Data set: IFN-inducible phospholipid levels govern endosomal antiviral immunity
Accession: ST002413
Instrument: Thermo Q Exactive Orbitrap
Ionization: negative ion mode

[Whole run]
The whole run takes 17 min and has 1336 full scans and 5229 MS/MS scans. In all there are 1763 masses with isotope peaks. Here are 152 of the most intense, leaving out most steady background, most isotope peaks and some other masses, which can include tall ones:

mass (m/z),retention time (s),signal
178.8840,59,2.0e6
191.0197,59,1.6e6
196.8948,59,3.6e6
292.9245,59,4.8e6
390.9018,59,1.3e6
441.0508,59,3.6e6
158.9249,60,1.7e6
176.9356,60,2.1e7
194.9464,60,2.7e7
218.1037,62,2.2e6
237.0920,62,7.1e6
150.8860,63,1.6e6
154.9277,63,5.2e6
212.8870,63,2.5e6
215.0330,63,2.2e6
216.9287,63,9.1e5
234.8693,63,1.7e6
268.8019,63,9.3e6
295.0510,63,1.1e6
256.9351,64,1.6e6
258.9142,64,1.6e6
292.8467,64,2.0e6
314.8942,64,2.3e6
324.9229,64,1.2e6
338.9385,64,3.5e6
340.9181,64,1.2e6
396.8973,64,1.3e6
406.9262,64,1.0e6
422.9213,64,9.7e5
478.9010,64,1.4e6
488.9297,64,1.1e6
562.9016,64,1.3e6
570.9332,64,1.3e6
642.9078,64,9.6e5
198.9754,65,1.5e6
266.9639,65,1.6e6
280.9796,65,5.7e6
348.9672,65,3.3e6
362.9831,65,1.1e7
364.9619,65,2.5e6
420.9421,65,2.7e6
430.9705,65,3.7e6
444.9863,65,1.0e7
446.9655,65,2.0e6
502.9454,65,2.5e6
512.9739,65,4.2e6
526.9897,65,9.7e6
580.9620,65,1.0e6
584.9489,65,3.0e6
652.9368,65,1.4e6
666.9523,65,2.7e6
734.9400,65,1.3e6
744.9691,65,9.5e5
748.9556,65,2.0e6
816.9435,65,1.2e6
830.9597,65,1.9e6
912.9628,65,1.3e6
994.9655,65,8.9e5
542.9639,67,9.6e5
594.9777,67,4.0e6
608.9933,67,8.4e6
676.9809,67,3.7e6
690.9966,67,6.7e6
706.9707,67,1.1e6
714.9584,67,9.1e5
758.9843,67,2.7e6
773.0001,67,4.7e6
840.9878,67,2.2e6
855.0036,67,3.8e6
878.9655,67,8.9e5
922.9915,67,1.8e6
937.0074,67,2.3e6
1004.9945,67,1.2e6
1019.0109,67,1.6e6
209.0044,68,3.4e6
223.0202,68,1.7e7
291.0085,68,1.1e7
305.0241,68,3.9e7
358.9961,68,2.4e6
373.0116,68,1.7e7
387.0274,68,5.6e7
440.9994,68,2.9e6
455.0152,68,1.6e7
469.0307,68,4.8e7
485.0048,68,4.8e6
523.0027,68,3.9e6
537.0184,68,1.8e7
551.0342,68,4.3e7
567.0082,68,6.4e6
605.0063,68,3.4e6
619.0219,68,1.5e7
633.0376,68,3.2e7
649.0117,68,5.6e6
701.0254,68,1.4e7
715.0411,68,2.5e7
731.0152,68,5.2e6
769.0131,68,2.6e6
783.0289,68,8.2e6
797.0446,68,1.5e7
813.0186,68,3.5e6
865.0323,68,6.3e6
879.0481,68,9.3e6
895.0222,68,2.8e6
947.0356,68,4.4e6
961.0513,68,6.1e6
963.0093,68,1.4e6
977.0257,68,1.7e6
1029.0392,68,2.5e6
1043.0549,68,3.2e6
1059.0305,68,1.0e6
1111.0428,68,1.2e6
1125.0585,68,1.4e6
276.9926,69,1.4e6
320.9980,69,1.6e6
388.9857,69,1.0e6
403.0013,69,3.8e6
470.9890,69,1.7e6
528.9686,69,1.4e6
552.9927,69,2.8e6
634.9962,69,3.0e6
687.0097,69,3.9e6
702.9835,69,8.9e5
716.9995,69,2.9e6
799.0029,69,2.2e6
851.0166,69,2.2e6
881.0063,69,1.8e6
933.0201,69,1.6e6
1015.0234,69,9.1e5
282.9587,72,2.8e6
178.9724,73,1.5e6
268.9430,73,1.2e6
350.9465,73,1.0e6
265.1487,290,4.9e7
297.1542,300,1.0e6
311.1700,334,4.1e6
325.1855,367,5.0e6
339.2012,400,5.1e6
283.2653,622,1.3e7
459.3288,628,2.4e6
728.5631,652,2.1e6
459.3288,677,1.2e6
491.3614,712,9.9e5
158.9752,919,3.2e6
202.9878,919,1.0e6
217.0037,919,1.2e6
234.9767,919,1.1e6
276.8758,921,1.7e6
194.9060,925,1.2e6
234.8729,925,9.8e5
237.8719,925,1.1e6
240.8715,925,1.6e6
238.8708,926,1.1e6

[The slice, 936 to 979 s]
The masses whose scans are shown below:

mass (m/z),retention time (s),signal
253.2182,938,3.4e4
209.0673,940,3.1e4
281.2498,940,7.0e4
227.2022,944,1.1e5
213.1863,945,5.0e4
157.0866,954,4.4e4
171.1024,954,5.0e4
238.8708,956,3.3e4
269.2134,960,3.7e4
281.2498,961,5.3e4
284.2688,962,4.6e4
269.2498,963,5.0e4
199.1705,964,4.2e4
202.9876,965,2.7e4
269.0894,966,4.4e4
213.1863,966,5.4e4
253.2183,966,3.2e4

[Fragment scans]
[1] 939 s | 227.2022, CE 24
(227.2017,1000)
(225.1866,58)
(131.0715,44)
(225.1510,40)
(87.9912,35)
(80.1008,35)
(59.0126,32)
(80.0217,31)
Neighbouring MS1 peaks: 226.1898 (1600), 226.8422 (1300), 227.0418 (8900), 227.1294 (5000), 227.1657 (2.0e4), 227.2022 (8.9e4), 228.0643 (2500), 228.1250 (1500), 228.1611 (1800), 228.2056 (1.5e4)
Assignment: Tentative composition C14H27O2-.

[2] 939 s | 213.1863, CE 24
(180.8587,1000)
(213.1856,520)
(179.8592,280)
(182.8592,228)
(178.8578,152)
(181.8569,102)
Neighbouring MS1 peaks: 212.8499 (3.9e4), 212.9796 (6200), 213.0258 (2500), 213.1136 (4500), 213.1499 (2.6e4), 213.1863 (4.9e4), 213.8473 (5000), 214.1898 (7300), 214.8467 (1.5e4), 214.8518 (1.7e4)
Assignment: Likely inorganic or metal-containing ion. The spectrum may be mixed.

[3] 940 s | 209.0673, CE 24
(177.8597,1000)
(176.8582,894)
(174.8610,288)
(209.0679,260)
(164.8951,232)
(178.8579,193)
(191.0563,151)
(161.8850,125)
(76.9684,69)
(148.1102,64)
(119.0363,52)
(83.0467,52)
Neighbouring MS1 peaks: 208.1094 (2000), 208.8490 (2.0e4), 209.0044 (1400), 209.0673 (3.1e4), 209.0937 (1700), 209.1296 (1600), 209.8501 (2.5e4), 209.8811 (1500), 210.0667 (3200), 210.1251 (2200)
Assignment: Likely inorganic or metal-containing ion. The spectrum may be mixed.

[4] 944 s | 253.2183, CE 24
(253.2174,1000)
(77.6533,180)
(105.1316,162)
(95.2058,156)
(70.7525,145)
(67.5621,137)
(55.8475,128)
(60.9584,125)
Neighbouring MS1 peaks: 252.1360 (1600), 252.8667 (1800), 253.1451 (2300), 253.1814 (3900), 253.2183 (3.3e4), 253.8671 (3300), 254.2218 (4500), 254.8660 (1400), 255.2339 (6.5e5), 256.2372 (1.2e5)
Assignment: Tentative composition C16H29O2-. A better scan would help confirm this. Some main peaks are unassigned, so the spectrum may be mixed.

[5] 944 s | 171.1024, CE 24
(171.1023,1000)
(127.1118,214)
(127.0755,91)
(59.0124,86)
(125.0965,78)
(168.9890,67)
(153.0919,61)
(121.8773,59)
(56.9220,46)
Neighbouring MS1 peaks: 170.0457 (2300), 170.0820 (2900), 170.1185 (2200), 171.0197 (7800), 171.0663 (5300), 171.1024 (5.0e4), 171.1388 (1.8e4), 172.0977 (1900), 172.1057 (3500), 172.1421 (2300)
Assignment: Mass differences fit H2O to 153.0919, CO2 to 127.1118, CH2O2 to 125.0965. Tentative composition C9H15O3-.

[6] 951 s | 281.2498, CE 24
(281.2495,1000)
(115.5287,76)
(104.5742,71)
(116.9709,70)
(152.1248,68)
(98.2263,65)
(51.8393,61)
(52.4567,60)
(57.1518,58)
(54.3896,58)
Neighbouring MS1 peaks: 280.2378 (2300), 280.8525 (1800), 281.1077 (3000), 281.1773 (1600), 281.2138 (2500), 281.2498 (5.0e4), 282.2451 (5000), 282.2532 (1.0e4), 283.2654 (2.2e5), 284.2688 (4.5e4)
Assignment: Tentative composition C18H33O2-. A better scan would help confirm this.

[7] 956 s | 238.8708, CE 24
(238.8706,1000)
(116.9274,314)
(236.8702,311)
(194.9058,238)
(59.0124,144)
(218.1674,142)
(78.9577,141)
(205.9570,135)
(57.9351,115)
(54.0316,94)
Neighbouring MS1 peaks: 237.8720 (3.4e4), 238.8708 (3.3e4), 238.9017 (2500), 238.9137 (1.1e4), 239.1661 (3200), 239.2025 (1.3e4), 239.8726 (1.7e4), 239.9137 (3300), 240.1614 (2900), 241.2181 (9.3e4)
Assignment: Likely inorganic or metal-containing ion. The spectrum may be mixed.

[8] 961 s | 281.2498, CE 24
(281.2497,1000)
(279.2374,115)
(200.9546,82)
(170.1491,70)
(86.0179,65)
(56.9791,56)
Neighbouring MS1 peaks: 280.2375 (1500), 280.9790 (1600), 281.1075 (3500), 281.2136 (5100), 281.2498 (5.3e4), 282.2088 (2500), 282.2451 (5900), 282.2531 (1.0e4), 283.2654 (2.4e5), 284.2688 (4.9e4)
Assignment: Tentative composition C18H33O2-. A better scan would help confirm this.

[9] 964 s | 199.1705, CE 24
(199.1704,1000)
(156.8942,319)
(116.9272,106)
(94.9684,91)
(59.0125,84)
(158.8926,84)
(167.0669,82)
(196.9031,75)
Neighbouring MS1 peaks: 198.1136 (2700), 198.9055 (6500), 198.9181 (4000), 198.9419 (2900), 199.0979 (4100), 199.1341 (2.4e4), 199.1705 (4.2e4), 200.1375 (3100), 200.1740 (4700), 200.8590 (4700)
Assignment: Tentative composition C12H23O2-. The spectrum may be mixed.

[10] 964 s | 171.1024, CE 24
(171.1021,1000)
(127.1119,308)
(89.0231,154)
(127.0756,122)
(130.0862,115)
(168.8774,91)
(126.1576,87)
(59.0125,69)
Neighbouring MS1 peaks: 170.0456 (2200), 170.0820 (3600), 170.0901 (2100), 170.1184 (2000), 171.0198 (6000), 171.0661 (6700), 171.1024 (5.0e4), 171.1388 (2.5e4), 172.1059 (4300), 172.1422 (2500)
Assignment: Mass differences fit CO2 to 127.1119. Tentative composition C9H15O3-. A better scan would help confirm this.

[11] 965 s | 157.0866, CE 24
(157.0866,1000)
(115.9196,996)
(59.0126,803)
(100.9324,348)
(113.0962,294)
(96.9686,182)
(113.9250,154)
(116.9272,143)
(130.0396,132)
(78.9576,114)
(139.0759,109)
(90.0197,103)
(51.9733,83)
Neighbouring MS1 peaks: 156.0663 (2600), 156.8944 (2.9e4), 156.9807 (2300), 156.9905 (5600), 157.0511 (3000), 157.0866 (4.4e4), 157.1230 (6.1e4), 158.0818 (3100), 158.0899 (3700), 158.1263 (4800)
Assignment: No formula scored well. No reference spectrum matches. The spectrum may be mixed.

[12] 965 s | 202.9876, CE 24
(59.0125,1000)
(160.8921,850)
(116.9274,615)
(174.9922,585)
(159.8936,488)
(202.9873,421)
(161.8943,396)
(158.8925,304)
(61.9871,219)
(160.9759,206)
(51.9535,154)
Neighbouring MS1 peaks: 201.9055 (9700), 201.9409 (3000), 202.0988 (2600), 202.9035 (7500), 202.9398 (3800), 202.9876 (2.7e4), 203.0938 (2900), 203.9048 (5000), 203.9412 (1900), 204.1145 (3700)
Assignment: Mass differences fit CO to 174.9922, C2H2O to 160.9759. No formula scored well. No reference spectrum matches.

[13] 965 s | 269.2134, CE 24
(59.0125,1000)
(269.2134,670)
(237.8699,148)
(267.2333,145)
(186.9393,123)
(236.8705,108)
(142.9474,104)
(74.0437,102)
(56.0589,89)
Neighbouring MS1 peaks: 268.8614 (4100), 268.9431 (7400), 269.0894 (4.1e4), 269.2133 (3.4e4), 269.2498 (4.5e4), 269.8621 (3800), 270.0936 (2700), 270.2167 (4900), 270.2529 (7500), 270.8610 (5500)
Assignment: Candidate ion formulas, none certain: C16H29O3-, score 0.30. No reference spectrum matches. The spectrum may be mixed.

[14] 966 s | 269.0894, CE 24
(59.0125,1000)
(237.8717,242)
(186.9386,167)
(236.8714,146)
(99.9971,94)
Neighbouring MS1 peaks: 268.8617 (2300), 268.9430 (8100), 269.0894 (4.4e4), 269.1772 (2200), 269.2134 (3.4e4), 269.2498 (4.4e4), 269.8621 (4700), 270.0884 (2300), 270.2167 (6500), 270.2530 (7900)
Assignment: Candidate ion formulas, none certain: C9H17O9-, score 0.10. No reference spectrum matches. The spectrum may be mixed.

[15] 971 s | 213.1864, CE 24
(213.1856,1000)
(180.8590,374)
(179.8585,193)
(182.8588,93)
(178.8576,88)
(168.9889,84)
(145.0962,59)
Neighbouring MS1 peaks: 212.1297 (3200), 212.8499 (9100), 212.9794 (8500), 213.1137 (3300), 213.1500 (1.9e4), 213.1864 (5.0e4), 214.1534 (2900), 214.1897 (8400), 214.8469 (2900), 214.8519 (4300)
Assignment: Likely inorganic or metal-containing ion.

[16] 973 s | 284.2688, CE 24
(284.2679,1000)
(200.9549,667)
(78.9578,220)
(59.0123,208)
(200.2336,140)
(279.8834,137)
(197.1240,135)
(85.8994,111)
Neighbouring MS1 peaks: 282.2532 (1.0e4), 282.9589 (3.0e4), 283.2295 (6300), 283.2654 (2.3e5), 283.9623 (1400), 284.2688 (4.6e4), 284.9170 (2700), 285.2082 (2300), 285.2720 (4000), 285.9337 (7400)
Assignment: Tentative composition C18H35O2-. The selected precursor is its M+1 isotope peak.

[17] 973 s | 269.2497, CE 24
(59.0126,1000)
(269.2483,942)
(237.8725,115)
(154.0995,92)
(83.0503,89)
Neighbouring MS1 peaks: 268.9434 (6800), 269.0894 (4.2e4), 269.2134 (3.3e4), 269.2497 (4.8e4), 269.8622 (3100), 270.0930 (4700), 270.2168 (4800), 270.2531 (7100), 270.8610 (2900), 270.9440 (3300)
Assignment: Likely formula C17H34O2 ([M-H]-, ion C17H33O2-). A better scan would help confirm this. The spectrum may be mixed.
Structure candidates for C17H34O2 [M-H]-, most likely first: 17-hydroxyheptadecanal, O=CCCCCCCCCCCCCCCCCO, p=8%; heptadec-8-ene-1,2-diol, CCCCCCCCC=CCCCCCC(O)CO, p=5%; something else, p=87%

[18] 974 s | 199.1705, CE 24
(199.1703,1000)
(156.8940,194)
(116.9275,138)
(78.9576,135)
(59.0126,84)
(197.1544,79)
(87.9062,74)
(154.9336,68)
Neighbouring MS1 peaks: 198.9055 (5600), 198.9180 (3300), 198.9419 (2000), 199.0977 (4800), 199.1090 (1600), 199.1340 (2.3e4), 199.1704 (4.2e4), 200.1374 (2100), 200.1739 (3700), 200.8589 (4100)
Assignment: Tentative composition C12H23O2-. A better scan would help confirm this. The spectrum may be mixed.

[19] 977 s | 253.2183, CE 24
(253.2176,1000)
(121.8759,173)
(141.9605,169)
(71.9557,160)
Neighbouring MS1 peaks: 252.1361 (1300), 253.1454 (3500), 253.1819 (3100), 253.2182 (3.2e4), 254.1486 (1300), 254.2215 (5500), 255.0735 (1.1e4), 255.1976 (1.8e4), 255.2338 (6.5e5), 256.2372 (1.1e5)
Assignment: Ion formula C16H29O2-; adduct and structure open. A better scan would help confirm this.

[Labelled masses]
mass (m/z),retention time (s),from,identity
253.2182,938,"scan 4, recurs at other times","tentatively C16H29O2- (the spectrum may be mixed) (perhaps background, or a peak's tail)"
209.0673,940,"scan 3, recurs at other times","probably an inorganic or metal-containing ion (perhaps background, or a peak's tail)"
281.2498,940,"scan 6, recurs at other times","tentatively C18H33O2- (perhaps background, or a peak's tail)"
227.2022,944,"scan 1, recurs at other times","tentatively C14H27O2- (perhaps background, or a peak's tail)"
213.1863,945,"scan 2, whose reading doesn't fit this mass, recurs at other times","unknown (perhaps background, or a peak's tail)"
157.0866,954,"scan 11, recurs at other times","unknown (perhaps background, or a peak's tail)"
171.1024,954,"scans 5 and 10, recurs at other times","tentatively C9H15O3- (perhaps background, or a peak's tail)"
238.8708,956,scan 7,probably an inorganic or metal-containing ion
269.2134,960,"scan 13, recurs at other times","unknown (perhaps background, or a peak's tail)"
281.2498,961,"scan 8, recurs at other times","tentatively C18H33O2- (perhaps background, or a peak's tail)"
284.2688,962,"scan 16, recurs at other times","perhaps an isotope peak of C18H35O2- (perhaps background, or a peak's tail)"
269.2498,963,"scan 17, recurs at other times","probably C17H34O2 [M-H]- (the spectrum may be mixed) (perhaps background, or a peak's tail)"
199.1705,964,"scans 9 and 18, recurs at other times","tentatively C12H23O2- (the spectrum may be mixed) (perhaps background, or a peak's tail)"
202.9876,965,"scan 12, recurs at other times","unknown (perhaps background, or a peak's tail)"
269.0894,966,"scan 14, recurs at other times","unknown (perhaps background, or a peak's tail)"
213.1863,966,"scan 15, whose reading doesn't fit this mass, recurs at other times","unknown (perhaps background, or a peak's tail)"
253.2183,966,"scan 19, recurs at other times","probably C16H29O2- (perhaps background, or a peak's tail)"